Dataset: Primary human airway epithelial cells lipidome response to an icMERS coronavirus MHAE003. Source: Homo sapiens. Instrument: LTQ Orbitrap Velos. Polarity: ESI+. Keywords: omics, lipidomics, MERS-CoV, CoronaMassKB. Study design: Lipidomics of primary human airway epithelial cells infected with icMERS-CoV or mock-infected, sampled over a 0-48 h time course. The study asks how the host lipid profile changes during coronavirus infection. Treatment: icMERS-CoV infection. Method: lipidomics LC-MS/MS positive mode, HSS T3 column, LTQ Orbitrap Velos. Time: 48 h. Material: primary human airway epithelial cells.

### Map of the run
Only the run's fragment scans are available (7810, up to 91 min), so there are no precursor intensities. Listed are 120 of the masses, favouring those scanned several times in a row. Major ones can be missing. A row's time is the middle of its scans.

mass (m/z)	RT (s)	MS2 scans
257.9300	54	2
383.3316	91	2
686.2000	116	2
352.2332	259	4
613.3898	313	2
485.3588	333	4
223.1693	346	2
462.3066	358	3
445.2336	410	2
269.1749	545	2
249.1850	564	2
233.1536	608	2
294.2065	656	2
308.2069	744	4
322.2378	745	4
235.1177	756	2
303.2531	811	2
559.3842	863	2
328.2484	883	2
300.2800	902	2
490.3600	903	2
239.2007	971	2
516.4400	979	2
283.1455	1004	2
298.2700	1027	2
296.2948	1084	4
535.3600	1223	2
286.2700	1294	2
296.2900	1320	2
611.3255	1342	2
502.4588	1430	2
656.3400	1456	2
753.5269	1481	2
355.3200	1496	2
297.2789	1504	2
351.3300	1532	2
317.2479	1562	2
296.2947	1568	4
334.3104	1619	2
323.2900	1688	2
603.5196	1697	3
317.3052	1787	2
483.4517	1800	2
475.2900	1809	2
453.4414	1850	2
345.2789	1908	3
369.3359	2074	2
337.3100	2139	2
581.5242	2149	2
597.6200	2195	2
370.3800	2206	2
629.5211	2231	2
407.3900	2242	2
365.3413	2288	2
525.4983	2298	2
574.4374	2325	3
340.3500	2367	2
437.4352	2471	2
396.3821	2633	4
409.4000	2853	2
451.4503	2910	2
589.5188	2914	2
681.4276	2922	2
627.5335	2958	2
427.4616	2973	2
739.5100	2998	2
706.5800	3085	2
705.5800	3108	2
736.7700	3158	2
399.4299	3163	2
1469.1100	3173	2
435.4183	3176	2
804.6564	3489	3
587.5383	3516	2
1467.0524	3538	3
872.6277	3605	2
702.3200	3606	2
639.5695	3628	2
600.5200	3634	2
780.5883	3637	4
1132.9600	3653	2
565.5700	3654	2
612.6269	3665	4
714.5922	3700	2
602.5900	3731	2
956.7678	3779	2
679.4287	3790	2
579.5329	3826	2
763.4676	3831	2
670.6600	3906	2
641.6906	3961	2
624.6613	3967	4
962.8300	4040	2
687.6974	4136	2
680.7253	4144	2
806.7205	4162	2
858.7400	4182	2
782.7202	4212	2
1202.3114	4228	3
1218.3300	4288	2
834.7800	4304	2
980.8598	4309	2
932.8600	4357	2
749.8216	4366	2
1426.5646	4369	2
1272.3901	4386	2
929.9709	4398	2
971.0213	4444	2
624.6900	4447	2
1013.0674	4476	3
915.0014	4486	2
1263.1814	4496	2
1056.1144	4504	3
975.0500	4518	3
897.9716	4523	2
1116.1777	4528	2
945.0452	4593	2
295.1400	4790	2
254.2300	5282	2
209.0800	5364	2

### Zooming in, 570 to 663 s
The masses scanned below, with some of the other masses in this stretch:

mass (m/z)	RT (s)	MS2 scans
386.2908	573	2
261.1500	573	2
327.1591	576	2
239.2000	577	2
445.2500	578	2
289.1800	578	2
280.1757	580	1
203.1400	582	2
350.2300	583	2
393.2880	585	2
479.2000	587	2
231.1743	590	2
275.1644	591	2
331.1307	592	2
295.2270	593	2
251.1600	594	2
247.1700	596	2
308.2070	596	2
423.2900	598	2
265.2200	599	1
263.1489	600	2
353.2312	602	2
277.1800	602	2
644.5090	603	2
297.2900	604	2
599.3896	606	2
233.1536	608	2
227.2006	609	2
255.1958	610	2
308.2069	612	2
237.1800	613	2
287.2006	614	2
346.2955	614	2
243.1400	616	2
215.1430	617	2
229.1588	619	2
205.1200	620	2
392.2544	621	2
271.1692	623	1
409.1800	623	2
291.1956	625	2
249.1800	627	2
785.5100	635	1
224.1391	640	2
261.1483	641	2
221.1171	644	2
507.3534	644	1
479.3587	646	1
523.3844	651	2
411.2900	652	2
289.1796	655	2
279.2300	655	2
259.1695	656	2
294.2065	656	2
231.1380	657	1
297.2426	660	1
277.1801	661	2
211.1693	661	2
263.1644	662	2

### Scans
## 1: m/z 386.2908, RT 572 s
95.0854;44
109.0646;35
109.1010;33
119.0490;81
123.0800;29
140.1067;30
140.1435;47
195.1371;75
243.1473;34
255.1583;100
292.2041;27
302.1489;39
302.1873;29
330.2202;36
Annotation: Low-mass fragments fit 140.1435 C9H18N+, 109.1010 C8H13+, 95.0854 C7H11+. Tentative formulas, best first: C21H40NO5+, score 0.27. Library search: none.

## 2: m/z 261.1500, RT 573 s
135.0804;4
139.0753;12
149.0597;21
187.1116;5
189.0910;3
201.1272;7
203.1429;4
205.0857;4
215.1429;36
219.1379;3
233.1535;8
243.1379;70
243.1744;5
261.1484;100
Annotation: Likely calcium adduct ion: CaC13H23N3+. Estimated probability 0.59.

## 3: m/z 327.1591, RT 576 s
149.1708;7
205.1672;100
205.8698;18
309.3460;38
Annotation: Ion formula C20H23O4+; adduct and structure open. This scan alone may not settle the call. Some main peaks are unassigned, so the spectrum may be mixed.

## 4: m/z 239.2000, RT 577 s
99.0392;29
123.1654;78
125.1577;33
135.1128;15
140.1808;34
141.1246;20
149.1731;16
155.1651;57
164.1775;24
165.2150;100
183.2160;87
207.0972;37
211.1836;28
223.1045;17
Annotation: Ion formula probably C15H27O2+. This scan alone may not settle the call. Some main peaks are unassigned, so the spectrum may be mixed.

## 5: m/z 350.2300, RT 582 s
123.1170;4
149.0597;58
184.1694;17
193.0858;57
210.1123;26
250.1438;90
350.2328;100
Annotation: Likely formula C20H31NO4 ([M+H]+, ion C20H32NO4+). Estimated probability 0.75.
Assigned peaks:
m/z 350.2328 precursor
m/z 250.1438 C14H20NO3+ (C6H12O lost)
m/z 210.1123 C11H16NO3+ (C9H16O lost)
m/z 193.0858 C11H13O3+ (C9H19NO lost)
m/z 184.1694 C11H22NO+ (C9H10O3 lost)
m/z 149.0597 C9H9O2+
m/z 123.1170 C9H15+
Candidates for C20H31NO4 [M+H]+, with the chance of each:
CC(=O)c1ccc(OCC(O)CN2C(C)(C)CC(O)CC2(C)C)cc1 (0.15)
CC(=O)c1ccccc1OCC(O)CN1C(C)(C)CC(O)CC1(C)C (0.05)
something else (0.80)

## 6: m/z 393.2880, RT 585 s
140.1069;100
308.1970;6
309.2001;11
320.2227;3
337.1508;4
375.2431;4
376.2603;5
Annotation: Ion formula probably C21H37N4O3+. This scan alone may not settle the call. Estimated probability 0.57.
Assigned peaks:
m/z 376.2603 C21H34N3O3+ (NH3 lost)
m/z 308.1970 C16H26N3O3+ (C5H11N lost)
m/z 140.1069 C8H14NO+

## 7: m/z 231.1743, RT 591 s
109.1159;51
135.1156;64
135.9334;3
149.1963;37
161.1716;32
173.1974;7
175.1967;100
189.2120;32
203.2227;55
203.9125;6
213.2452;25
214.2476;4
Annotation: Ion formula C16H23O+; adduct and structure open. This scan alone may not settle the call. Some main peaks are unassigned, so the spectrum may be mixed.

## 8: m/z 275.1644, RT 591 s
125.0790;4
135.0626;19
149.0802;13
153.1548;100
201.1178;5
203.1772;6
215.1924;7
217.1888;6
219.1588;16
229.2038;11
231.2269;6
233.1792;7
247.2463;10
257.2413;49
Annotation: Ion formula C17H23O3+; adduct and structure open. This scan alone may not settle the call. Some main peaks are unassigned, so the spectrum may be mixed.

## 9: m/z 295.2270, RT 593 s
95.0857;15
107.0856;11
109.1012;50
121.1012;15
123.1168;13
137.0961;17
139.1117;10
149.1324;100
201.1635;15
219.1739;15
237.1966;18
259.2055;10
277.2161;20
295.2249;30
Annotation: Ion formula C18H31O3+; adduct and structure open. Estimated probability 1.00.
Assigned peaks:
m/z 295.2249 precursor
m/z 277.2161 C18H29O2+ (H2O lost)
m/z 259.2055 C18H27O+ (2 H2O lost)
m/z 219.1739 C15H23O+ (C3H8O2 lost)
m/z 201.1635 C15H21+
m/z 149.1324 C11H17+ (C7H14O3 lost)
m/z 139.1117 C9H15O+ (C9H16O2 lost)
m/z 137.0961 C9H13O+ (C9H18O2 lost)
m/z 123.1168 C9H15+ (C9H16O3 lost)
m/z 121.1012 C9H13+ (C9H18O3 lost)
m/z 109.1012 C8H13+ (C10H18O3 lost)
m/z 107.0856 C8H11+ (C10H20O3 lost)
m/z 95.0857 C7H11+

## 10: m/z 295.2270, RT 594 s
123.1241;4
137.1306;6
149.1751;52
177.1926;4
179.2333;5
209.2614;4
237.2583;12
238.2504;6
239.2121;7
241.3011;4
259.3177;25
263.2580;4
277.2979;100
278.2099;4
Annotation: Ion formula C18H31O3+; adduct and structure open. This scan alone may not settle the call. Some main peaks are unassigned, so the spectrum may be mixed.

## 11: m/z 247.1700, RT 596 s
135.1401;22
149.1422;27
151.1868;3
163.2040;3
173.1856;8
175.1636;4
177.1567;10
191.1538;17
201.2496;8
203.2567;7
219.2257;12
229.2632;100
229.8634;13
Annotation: Ion formula C16H23O2+; adduct and structure open. This scan alone may not settle the call. Some main peaks are unassigned, so the spectrum may be mixed.

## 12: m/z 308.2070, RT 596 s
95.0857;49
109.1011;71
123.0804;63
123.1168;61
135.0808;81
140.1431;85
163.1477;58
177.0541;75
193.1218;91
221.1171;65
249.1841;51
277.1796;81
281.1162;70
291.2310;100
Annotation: Low-mass fragments fit 163.1477 C12H19+, 140.1431 C9H18N+, 95.0857 C7H11+. No confident formula. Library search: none.

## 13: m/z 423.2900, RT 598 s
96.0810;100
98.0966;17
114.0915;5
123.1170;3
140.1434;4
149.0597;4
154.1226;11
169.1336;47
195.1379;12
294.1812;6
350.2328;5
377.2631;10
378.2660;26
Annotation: Low-mass fragments fit 98.0966 C6H12N+, 96.0810 C6H10N+. No confident formula. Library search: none.

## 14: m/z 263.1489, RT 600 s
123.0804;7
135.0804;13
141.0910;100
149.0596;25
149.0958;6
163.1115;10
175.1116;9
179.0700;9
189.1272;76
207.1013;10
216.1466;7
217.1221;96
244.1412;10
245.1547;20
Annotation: Tentative formulas, best first: C13H19N4O2+, score 0.19. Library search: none.

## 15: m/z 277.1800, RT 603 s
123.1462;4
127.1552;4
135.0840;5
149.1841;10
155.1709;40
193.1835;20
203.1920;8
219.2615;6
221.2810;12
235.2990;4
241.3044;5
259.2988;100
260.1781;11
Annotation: Ion formula probably C17H25O3+. This scan alone may not settle the call. Some main peaks are unassigned, so the spectrum may be mixed.

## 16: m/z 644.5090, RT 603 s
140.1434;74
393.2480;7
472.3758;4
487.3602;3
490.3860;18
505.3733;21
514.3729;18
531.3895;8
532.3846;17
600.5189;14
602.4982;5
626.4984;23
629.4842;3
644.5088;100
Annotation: Mass differences fit H2O to 626.4984, CO2 to 600.5189. Tentative formulas, best first: C36H70NO8+, score 0.84. The first would be C36H69NO8 as [M+H]+. Assuming C36H70NO8+: fragment formulas: 626.4984 C36H68NO7+, 602.4982 C34H68NO7+, 600.5189 C35H70NO6+, 532.3846 C28H54NO8+, 531.3895 C29H55O8+, 514.3729 C28H52NO7+, 505.3733 C27H53O8+, 487.3602 C27H51O7+, 393.2480 C19H37O8+, 140.1434 C9H18N+. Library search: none.

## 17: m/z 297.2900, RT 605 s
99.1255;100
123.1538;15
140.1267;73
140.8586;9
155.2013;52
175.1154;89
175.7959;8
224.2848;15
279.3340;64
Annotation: Ion formula probably C18H37N2O+. This scan alone may not settle the call. Some main peaks are unassigned, so the spectrum may be mixed.

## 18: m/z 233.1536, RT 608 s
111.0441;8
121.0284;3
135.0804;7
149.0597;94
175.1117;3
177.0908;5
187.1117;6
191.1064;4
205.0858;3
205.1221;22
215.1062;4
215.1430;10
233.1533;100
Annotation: Ion formula C15H21O2+; adduct and structure open. Estimated probability 1.00.
Assigned peaks:
m/z 233.1533 precursor
m/z 215.1430 C15H19O+ (H2O lost)
m/z 205.1221 C13H17O2+ (C2H4 lost)
m/z 191.1064 C12H15O2+ (C3H6 lost)
m/z 187.1117 C13H15O+ (C2H6O lost)
m/z 177.0908 C11H13O2+ (C4H8 lost)
m/z 149.0597 C9H9O2+ (C6H12 lost)
m/z 135.0804 C9H11O+ (C6H10O lost)
m/z 111.0441 C6H7O2+ (C9H14 lost)

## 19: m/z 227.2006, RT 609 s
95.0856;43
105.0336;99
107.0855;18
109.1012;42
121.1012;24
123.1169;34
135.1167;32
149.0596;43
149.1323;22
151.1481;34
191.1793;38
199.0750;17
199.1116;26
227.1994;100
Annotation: Ion formula C14H27O2+; adduct and structure open.

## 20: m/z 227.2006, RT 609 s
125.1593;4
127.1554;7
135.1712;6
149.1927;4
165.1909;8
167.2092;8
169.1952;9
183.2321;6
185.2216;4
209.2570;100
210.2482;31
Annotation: Ion formula C14H27O2+; adduct and structure open. This scan alone may not settle the call. Some main peaks are unassigned, so the spectrum may be mixed.

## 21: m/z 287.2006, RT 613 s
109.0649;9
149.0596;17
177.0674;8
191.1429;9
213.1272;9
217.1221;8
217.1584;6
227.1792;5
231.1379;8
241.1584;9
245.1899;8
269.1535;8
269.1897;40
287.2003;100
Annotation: Ion formula C19H27O2+; adduct and structure open. Estimated probability 1.00.
Assigned peaks:
m/z 287.2003 precursor
m/z 269.1897 C19H25O+ (H2O lost)
m/z 245.1899 C17H25O+ (C2H2O lost)
m/z 241.1584 C17H21O+ (C2H6O lost)
m/z 231.1379 C15H19O2+ (C4H8 lost)
m/z 227.1792 C17H23+ (C2H4O2 lost)
m/z 217.1584 C15H21O+ (C4H6O lost)
m/z 217.1221 C14H17O2+ (C5H10 lost)
m/z 213.1272 C15H17O+ (C4H10O lost)
m/z 191.1429 C13H19O+ (C6H8O lost)
m/z 149.0596 C9H9O2+ (C10H18 lost)
m/z 109.0649 C7H9O+ (C12H18O lost)

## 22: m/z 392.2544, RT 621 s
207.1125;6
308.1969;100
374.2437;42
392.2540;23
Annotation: Likely formula C21H33N3O4 ([M+H]+, ion C21H34N3O4+). Estimated probability 0.99.
Assigned peaks:
m/z 392.2540 precursor
m/z 374.2437 C21H32N3O3+ (H2O lost)
m/z 308.1969 C16H26N3O3+ (C5H8O lost)
m/z 207.1125 C11H15N2O2+ (C10H19NO2 lost)
Candidates for C21H33N3O4 [M+H]+, with the chance of each:
CC(C)(C)C(=O)Nc1cc(NC(=O)C(C)(C)C)c(O)c(NC(=O)C(C)(C)C)c1 (in silico) (0.04)
CC(C)CC(=O)Nc1cc(NC(=O)CC(C)C)c(O)c(NC(=O)CC(C)C)c1 (in silico) (0.04)
CCCCC(=O)Nc1cc(NC(=O)CCCC)c(O)c(NC(=O)CCCC)c1 (in silico) (0.03)
something else (0.89)

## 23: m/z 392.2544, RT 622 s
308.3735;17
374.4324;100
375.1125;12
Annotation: Ion formula C21H34N3O4+; adduct and structure open. This scan alone may not settle the call. Some main peaks are unassigned, so the spectrum may be mixed.

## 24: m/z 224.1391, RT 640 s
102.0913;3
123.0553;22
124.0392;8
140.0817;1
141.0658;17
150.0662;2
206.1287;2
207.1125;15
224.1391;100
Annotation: Likely formula C11H17N3O2 ([M+H]+, ion C11H18N3O2+). Estimated probability 0.92.
Assigned peaks:
m/z 224.1391 precursor
m/z 207.1125 C11H15N2O2+ (NH3 lost)
m/z 206.1287 C11H16N3O+ (H2O lost)
m/z 150.0662 C7H8N3O+ (C4H10O lost)
m/z 141.0658 C6H9N2O2+ (C5H9N lost)
m/z 140.0817 C6H10N3O+ (C5H8O lost)
m/z 124.0392 C6H6NO2+ (C5H12N2 lost)
m/z 123.0553 C6H7N2O+ (C5H11NO lost)
m/z 102.0913 C5H12NO+ (C6H6N2O lost)

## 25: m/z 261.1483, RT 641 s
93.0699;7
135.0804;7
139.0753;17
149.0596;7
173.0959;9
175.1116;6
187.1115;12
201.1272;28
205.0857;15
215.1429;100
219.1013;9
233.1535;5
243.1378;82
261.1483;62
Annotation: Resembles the [M+H-H2O]+ spectrum of parthenolide (C=C1C(=O)OC2C1CCC(C)=CCCC1(C)OC21, m/z 231.1380); the precursor differs by +CH2O. Ion formula C16H21O3+. Treat the relationship as a lead only.
Assigned peaks:
m/z 261.1483 precursor
m/z 243.1378 C16H19O2+ (H2O lost)
m/z 233.1535 C15H21O2+ (CO lost)
m/z 219.1013 C13H15O3+ (C3H6 lost)
m/z 215.1429 C15H19O+ (CH2O2 lost)
m/z 205.0857 C12H13O3+ (C4H8 lost)
m/z 201.1272 C14H17O+ (C2H4O2 lost)
m/z 187.1115 C13H15O+ (C3H6O2 lost)
m/z 175.1116 C12H15O+ (C4H6O2 lost)
m/z 173.0959 C12H13O+ (C4H8O2 lost)
m/z 149.0596 C9H9O2+ (C7H12O lost)
m/z 135.0804 C9H11O+ (C7H10O2 lost)
m/z 93.0699 C7H9+ (C9H12O3 lost)

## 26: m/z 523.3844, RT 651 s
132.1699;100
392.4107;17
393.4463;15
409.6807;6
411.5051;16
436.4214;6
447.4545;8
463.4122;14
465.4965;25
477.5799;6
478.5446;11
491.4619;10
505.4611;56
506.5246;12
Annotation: Ion formula probably C26H56N2O6P+. Some main peaks are unassigned, so the spectrum may be mixed.

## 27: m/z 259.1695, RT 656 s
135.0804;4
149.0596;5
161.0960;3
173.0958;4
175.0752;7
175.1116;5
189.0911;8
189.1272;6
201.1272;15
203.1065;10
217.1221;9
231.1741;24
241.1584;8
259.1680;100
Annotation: Ion formula C17H23O2+; adduct and structure open. Estimated probability 0.97.
Assigned peaks:
m/z 259.1680 precursor
m/z 241.1584 C17H21O+ (H2O lost)
m/z 231.1741 C16H23O+ (CO lost)
m/z 217.1221 C14H17O2+ (C3H6 lost)
m/z 203.1065 C13H15O2+ (C4H8 lost)
m/z 201.1272 C14H17O+ (C3H6O lost)
m/z 189.1272 C13H17O+ (C4H6O lost)
m/z 189.0911 C12H13O2+ (C5H10 lost)
m/z 175.1116 C12H15O+ (C5H8O lost)
m/z 175.0752 C11H11O2+ (C6H12 lost)
m/z 173.0958 C12H13O+ (C5H10O lost)
m/z 161.0960 C11H13O+ (C6H10O lost)
m/z 149.0596 C9H9O2+ (C8H14 lost)
m/z 135.0804 C9H11O+ (C8H12O lost)

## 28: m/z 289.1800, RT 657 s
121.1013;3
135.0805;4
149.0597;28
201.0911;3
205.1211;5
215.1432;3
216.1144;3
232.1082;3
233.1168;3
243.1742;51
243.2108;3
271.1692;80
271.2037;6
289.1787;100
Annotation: Likely formula C18H24O3 ([M+H]+, ion C18H25O3+). Estimated probability 0.90.
Assigned peaks:
m/z 289.1787 precursor
m/z 271.1692 C18H23O2+ (H2O lost)
m/z 243.1742 C17H23O+ (CH2O2 lost)
m/z 215.1432 C15H19O+ (C3H6O2 lost)
m/z 205.1211 C13H17O2+ (C5H8O lost)
m/z 149.0597 C9H9O2+ (C9H16O lost)
m/z 135.0805 C9H11O+ (C9H14O2 lost)

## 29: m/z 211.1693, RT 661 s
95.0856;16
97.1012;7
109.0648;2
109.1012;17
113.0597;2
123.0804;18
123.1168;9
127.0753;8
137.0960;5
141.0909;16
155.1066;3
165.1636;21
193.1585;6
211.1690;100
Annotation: Likely formula C13H22O2 ([M+H]+, ion C13H23O2+). Estimated probability 0.98.
Assigned peaks:
m/z 211.1690 precursor
m/z 193.1585 C13H21O+ (H2O lost)
m/z 165.1636 C12H21+ (CH2O2 lost)
m/z 155.1066 C9H15O2+ (C4H8 lost)
m/z 141.0909 C8H13O2+ (C5H10 lost)
m/z 137.0960 C9H13O+ (C4H10O lost)
m/z 127.0753 C7H11O2+ (C6H12 lost)
m/z 123.1168 C9H15+ (C4H8O2 lost)
m/z 123.0804 C8H11O+ (C5H12O lost)
m/z 113.0597 C6H9O2+ (C7H14 lost)
m/z 109.1012 C8H13+ (C5H10O2 lost)
m/z 109.0648 C7H9O+ (C6H14O lost)
m/z 97.1012 C7H13+ (C6H10O2 lost)
m/z 95.0856 C7H11+ (C6H12O2 lost)
Candidates for C13H22O2 [M+H]+, with the chance of each:
2-heptyl-3,4-dimethyl-2H-furan-5-one, CCCCCCCC1OC(=O)C(C)=C1C (0.17)
5-methyl-3-(5-methylheptyl)furan-2(5H)-one, CCC(C)CCCCC1=CC(C)OC1=O (0.04)
3-nonylideneoxolan-2-one, CCCCCCCCC=C1CCOC1=O (0.03)
something else (0.76)

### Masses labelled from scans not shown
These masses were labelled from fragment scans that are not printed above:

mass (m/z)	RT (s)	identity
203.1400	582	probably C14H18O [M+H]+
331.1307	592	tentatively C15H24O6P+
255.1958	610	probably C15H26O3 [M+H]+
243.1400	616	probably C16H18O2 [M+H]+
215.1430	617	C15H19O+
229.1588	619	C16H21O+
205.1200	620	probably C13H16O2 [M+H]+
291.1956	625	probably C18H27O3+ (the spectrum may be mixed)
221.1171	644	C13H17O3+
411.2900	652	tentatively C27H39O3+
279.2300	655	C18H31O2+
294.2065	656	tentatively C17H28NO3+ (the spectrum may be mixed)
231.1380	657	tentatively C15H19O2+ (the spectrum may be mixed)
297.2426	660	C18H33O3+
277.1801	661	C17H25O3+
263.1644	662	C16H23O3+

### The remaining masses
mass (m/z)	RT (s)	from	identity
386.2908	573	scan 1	not assigned
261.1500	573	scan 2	probably a calcium adduct ion
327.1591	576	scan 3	probably C20H23O4+ (the spectrum may be mixed)
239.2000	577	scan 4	tentatively C15H27O2+ (the spectrum may be mixed)
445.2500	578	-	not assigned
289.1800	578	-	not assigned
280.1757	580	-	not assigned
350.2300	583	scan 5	probably C20H31NO4 [M+H]+
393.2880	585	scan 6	tentatively C21H37N4O3+
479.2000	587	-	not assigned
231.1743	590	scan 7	probably C16H23O+ (the spectrum may be mixed)
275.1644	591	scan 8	probably C17H23O3+ (the spectrum may be mixed)
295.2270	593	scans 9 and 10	C18H31O3+
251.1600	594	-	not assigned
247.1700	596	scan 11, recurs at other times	probably C16H23O2+ (the spectrum may be mixed) (perhaps background, or a peak's tail)
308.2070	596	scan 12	not assigned
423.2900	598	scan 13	not assigned
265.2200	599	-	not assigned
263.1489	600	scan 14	not assigned
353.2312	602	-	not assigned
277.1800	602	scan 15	tentatively C17H25O3+ (the spectrum may be mixed)
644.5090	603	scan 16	not assigned
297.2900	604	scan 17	tentatively C18H37N2O+ (the spectrum may be mixed)
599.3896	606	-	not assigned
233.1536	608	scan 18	C15H21O2+
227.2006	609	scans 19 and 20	probably C14H27O2+
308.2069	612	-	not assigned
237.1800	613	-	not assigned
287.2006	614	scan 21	C19H27O2+
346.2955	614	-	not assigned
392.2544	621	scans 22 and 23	probably C21H33N3O4 [M+H]+
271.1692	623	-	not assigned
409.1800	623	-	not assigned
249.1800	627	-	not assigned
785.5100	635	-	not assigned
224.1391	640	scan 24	probably C11H17N3O2 [M+H]+
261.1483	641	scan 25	C16H21O3+
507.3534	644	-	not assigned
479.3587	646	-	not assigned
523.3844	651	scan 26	tentatively C26H56N2O6P+ (the spectrum may be mixed)
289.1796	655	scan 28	probably C18H24O3 [M+H]+
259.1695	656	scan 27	C17H23O2+
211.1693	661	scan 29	probably C13H22O2 [M+H]+